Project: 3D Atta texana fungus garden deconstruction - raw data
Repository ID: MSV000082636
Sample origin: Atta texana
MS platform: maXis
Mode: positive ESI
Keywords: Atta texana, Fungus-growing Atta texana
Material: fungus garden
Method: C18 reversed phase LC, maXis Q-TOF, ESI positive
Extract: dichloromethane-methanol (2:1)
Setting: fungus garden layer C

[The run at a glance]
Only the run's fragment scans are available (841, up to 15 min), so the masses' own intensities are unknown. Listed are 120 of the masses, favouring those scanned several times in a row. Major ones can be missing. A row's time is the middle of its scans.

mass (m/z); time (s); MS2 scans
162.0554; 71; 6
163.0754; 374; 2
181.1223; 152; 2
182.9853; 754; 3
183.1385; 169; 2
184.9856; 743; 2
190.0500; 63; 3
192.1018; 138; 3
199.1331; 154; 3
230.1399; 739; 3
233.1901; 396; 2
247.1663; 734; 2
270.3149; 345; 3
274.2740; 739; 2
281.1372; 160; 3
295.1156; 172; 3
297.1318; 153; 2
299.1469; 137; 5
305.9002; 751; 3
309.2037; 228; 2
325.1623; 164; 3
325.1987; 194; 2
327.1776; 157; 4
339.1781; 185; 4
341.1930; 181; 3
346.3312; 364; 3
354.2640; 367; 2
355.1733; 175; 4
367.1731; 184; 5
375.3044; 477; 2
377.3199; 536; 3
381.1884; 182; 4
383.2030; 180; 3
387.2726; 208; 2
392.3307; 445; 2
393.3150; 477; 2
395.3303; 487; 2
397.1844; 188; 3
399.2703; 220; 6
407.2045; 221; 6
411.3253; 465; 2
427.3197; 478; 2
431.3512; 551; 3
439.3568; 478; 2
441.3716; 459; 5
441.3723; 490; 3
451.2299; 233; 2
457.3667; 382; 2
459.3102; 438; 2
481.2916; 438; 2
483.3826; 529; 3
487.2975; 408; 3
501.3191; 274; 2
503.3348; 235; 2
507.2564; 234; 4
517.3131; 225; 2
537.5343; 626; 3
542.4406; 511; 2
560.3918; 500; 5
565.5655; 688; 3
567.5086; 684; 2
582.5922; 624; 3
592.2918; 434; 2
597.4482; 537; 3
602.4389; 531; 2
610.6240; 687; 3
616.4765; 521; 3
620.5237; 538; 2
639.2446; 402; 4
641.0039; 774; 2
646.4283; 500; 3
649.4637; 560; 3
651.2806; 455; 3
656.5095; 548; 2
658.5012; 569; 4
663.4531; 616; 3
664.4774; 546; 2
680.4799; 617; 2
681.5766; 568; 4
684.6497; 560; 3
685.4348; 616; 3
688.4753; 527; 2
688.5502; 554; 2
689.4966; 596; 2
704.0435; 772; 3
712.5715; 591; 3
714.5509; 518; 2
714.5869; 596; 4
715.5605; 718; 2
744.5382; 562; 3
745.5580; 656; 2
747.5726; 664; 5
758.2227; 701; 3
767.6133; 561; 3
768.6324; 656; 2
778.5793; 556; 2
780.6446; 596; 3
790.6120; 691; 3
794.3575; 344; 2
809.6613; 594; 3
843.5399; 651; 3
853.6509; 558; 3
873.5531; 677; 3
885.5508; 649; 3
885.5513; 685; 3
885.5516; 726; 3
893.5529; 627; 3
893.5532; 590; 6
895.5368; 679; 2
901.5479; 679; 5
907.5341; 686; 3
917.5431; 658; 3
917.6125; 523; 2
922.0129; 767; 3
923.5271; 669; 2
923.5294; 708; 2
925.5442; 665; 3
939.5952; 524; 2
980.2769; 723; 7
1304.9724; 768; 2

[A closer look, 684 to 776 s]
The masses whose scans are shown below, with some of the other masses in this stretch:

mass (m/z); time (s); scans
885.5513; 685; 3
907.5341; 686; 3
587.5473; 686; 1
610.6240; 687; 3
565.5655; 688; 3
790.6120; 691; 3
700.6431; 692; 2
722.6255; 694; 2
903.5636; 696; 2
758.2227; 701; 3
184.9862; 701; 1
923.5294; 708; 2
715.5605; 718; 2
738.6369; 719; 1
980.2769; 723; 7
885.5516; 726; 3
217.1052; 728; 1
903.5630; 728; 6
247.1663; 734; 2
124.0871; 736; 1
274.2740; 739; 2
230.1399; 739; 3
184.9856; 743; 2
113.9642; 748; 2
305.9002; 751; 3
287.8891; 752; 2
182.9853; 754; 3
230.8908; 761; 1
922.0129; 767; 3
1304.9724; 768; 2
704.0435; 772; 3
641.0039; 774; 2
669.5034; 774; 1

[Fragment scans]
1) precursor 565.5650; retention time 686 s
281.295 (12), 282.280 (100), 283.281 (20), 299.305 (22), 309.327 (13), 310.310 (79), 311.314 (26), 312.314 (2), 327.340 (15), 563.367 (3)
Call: Likely N-[2-(hexadecanoylamino)ethyl]octadecanamide, CCCCCCCCCCCCCCCCCC(=O)NCCNC(=O)CCCCCCCCCCCCCCC or a close isomer (C36H72N2O2, [M+H]+). Estimated probability 0.73. Likely class: Fatty Acyls.
Peak assignments: 281.295 C18H37N2+ | 282.280 C18H36NO+ | 299.305 C18H39N2O+ | 309.327 C20H41N2+ | 310.310 C20H40NO+

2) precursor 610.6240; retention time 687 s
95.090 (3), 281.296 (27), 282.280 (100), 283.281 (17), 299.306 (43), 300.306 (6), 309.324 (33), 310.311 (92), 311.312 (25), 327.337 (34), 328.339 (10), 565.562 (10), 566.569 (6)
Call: Ranked ion formulas (unconfirmed): C38H80N3O2+, score 0.52. The first would be C38H79N3O2 as [M+H]+. Under C38H80N3O2+: fragments: 327.337 C20H43N2O+, 310.311 C20H40NO+, 299.306 C18H39N2O+, 282.280 C18H36NO+, 281.296 C18H37N2+.

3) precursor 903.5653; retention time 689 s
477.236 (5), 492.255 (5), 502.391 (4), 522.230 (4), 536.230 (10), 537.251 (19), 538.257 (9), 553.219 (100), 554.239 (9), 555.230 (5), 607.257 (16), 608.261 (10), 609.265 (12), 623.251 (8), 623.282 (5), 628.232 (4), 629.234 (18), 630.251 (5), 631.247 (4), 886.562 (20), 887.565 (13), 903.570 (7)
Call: Tentative composition C55H75N4O7+. A better scan would help confirm this. Estimated probability 0.72.
Peak assignments: 477.236 C23H33N4O7+ | 492.255 C33H34NO3+ | 522.230 C33H32NO5+ | 536.230 C33H32N2O5+• | 537.251 C32H33N4O4+ | 553.219 C32H31N3O6+• | 607.257 C35H35N4O6+ | 623.251 C35H35N4O7+ | 886.562 C55H74N4O6+• | 903.570 C55H75N4O7+ precursor

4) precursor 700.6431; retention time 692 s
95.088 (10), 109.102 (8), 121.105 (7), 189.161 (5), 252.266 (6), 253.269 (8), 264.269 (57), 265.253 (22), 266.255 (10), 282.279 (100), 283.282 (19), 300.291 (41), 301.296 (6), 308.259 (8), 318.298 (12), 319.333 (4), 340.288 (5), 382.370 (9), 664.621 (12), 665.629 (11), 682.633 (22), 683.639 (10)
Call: Likely formula C42H85NO6 ([M+H]+, ion C42H86NO6+). Estimated probability 0.96. Likely class: Sphingolipids.
Peak assignments: 264.269 C18H34N+ | 265.253 C18H33O+ | 282.279 C18H36NO+ | 300.291 C18H38NO2+ | 308.259 C19H34NO2+ | 382.370 C24H48NO2+ | 664.621 C42H82NO4+ | 682.633 C42H84NO5+

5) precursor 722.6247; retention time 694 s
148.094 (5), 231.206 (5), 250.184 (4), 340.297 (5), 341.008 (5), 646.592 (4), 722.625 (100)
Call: Elutes with scan 4, and the two masses fit one molecule, C42H85NO6, as [M+H]+ there and [M+Na]+ here. The ion is then C42H85NNaO6+.

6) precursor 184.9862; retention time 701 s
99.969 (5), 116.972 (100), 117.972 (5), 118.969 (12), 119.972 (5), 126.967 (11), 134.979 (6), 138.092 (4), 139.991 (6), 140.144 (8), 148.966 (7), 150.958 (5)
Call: Likely inorganic or metal-containing ion. Estimated probability 0.80.

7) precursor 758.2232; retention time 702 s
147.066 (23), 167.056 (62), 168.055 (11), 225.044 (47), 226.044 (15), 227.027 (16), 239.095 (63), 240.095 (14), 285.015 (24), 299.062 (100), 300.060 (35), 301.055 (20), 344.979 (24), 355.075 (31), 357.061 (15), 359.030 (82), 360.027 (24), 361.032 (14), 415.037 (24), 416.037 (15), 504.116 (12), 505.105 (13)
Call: Likely siloxane background ion. Estimated probability 0.95.

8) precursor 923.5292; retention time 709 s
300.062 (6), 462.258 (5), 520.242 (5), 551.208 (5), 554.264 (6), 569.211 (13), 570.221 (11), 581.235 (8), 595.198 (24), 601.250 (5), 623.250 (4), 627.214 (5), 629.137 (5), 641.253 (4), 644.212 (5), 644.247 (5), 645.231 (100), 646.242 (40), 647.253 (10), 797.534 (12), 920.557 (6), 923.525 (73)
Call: Likely formula C55H72N4O7 ([M+Na]+, ion C55H72N4NaO7+). A better scan would help confirm this. Estimated probability 0.74.
Peak assignments: 569.211 C30H32N3NaO7+• | 595.198 C34H28N4NaO5+ | 645.231 C35H34N4NaO7+ | 647.253 C37H35N4O7+ | 923.525 C55H72N4NaO7+ precursor

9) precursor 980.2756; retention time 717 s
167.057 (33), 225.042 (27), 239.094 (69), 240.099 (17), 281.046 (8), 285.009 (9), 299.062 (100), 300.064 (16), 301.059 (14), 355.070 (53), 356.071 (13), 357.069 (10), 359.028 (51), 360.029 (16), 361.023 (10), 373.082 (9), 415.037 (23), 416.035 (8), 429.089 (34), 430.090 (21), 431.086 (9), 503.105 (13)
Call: Likely siloxane background ion. Estimated probability 0.95.

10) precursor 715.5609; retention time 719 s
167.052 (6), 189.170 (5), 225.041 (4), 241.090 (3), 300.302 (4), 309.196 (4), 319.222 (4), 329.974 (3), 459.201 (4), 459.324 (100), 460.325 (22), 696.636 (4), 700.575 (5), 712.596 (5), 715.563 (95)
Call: Tentative composition C46H76NaO4+. This ion alone may not settle the call. Estimated probability 0.73.
Peak assignments: 459.324 C30H44NaO2+ | 715.563 C46H76NaO4+ precursor

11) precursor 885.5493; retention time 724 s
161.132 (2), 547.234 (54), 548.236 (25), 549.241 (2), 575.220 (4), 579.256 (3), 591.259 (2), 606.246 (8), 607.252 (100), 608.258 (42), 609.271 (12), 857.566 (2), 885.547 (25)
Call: Tentative composition C55H73N4O6+. This ion alone may not settle the call.

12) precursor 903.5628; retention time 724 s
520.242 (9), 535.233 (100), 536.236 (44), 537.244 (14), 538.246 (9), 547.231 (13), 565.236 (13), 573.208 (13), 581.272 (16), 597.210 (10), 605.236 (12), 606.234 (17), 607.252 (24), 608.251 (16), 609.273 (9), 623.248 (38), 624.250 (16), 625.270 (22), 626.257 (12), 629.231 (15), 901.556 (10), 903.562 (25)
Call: Likely formula C55H74N4O7 ([M+H]+, ion C55H75N4O7+). Estimated probability 0.73. Likely class: Tetrapyrroles and derivatives. A better scan would help confirm this.
Chance of each structure for C55H74N4O7 [M+H]+: C=Cc1c(C)c2cc3nc(c4c5nc(cc6[nH]c(cc1[nH]2)c(C)c6CC)C(C)=C5C(=O)OC4(O)C(=O)OC)C(CCC(=O)OCC=C(C)CCCC(C)CCCC(C)CCCC(C)C)C3C (38%) | something else (62%)
Peak assignments: 520.242 C29H34N3O6+ | 535.233 C32H31N4O4+ | 547.231 C30H33N3O7+• | 565.236 C34H33N2O6+ | 606.234 C36H34N2O7+• | 607.252 C35H35N4O6+ | 608.251 C36H36N2O7+• | 609.273 C35H37N4O6+ | 623.248 C35H35N4O7+

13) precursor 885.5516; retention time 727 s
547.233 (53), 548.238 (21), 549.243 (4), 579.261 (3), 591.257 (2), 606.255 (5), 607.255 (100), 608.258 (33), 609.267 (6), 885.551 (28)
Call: Likely formula C55H72N4O6 ([M+H]+, ion C55H73N4O6+). Estimated probability 0.90. Likely class: Tetrapyrroles and derivatives.
Peak assignments: 547.233 C33H31N4O4+ | 607.255 C35H35N4O6+ | 885.551 C55H73N4O6+ precursor

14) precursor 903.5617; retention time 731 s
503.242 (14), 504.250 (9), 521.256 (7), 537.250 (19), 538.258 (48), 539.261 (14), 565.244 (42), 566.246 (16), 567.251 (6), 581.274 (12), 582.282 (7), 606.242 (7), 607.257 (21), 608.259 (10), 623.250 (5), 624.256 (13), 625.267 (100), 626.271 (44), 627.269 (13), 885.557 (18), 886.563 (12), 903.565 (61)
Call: Tentative composition C55H75N4O7+. This ion alone may not settle the call. Estimated probability 0.80.
Peak assignments: 504.250 C29H34N3O5+ | 521.256 C32H33N4O3+ | 537.250 C32H33N4O4+ | 538.258 C34H36NO5+ | 565.244 C33H33N4O5+ | 581.274 C34H37N4O5+ | 582.282 C36H40NO6+ | 607.257 C35H35N4O6+ | 623.250 C35H35N4O7+ | 624.256 C35H36N4O7+• | 625.267 C35H37N4O7+ | 885.557 C55H73N4O6+ | 886.563 C55H74N4O6+• | 903.565 C55H75N4O7+ precursor

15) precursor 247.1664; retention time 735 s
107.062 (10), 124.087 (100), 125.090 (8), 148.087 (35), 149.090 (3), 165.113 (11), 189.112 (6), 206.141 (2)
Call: Tentative composition C12H19N6+. Estimated probability 0.74.
Peak assignments: 124.087 C6H10N3+ | 148.087 C8H10N3+ | 165.113 C8H13N4+

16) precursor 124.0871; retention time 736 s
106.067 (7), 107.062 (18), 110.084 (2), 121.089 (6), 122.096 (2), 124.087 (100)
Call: Tentative composition C6H10N3+. Possibly formed in the source.

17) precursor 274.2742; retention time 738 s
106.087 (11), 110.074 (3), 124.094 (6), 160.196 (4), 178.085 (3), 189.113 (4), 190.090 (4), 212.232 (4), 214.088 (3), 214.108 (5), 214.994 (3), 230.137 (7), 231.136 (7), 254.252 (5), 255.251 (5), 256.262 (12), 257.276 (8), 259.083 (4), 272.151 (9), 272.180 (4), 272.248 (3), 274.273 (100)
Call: Likely formula C16H35NO2 ([M+H]+, ion C16H36NO2+).

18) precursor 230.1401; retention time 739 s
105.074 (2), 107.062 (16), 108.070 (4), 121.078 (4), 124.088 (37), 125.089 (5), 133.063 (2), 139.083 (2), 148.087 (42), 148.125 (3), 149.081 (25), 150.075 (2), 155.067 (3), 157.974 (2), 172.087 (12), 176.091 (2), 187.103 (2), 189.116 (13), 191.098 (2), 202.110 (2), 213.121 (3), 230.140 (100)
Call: Composition C12H16N5+; not identified further. A better scan would help confirm this.

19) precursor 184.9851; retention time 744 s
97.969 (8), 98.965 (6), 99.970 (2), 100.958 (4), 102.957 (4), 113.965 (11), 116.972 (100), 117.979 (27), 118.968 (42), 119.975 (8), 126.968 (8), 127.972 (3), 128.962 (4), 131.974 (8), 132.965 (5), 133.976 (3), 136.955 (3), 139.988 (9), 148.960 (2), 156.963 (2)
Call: Likely inorganic or metal-containing ion. Estimated probability 0.80.

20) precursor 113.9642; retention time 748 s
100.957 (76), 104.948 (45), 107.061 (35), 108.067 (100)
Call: Likely inorganic or metal-containing ion. A better scan would help confirm this. Estimated probability 0.78.

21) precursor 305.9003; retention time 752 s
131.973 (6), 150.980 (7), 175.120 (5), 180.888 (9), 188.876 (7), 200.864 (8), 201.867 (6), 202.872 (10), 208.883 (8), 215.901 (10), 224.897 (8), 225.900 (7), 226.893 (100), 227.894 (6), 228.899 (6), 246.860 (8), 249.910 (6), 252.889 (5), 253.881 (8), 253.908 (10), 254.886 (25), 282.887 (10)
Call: Likely inorganic or metal-containing ion. Estimated probability 0.65.

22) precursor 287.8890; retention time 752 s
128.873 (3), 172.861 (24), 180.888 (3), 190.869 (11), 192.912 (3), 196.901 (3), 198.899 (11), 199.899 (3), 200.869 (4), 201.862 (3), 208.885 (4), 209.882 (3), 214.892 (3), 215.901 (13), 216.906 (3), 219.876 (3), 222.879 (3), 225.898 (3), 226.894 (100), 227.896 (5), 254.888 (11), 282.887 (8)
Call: Likely inorganic or metal-containing ion. Estimated probability 0.80.

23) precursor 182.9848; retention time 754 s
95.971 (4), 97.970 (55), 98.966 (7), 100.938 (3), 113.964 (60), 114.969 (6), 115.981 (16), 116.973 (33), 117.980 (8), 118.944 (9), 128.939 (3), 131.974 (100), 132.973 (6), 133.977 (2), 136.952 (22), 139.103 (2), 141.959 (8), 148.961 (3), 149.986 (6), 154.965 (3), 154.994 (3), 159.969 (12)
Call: Likely inorganic or metal-containing ion. Estimated probability 0.80.

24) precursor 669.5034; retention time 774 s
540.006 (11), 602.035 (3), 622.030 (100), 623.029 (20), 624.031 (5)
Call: Likely siloxane background ion. A better scan would help confirm this. Estimated probability 0.93.

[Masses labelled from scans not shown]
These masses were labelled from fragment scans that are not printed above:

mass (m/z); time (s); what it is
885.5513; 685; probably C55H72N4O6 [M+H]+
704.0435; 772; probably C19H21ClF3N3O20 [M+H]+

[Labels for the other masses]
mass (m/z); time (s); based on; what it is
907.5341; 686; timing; probably [M+Na]+ of the molecule that gives 885.5513 (C55H72N4O6)
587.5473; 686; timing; probably [M+Na]+ of the molecule that gives 565.5655 (likely N-[2-(hexadecanoylamino)ethyl]octadecanamide or an isomer), usually a lab contaminant
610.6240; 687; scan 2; unassigned
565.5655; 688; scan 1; likely N-[2-(hexadecanoylamino)ethyl]octadecanamide or an isomer, C36H72N2O2 [M+H]+, usually a lab contaminant
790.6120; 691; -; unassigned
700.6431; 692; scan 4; probably C42H85NO6 [M+H]+
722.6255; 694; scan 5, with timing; probably [M+Na]+ of the molecule that gives 700.6431 (C42H85NO6)
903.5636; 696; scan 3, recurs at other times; tentatively C55H75N4O7+ (perhaps background, or a peak's tail)
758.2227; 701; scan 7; probably a siloxane background ion
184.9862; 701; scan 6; probably an inorganic or metal-containing ion
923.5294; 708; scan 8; probably C55H72N4O7 [M+Na]+
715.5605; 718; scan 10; tentatively C46H76NaO4+
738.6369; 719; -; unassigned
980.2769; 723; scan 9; probably a siloxane background ion
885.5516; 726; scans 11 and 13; probably C55H72N4O6 [M+H]+
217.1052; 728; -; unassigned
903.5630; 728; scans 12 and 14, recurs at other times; probably C55H74N4O7 [M+H]+ (perhaps background, or a peak's tail)
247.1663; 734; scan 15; tentatively C12H19N6+
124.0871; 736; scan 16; tentatively C6H10N3+
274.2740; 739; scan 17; probably C16H35NO2 [M+H]+
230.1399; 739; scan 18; probably C12H16N5+
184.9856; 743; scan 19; probably an inorganic or metal-containing ion
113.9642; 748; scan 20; probably an inorganic or metal-containing ion
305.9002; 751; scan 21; probably an inorganic or metal-containing ion
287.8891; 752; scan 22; probably an inorganic or metal-containing ion
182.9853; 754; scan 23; probably an inorganic or metal-containing ion
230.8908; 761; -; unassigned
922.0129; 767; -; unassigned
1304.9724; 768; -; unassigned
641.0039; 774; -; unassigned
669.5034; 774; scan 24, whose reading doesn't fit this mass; unassigned

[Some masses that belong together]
- At 685 s, 2 masses probably come from one molecule, C55H72N4O6: 885.5513 [M+H]+ and 907.5341 [M+Na]+.
- At 688 s, 2 masses probably come from one molecule, likely N-[2-(hexadecanoylamino)ethyl]octadecanamide or an isomer (C36H72N2O2), usually a lab contaminant: 565.5655 [M+H]+ and 587.5473 [M+Na]+.
- At 692 s, 2 masses probably come from one molecule, C42H85NO6: 700.6431 [M+H]+ and 722.6255 [M+Na]+.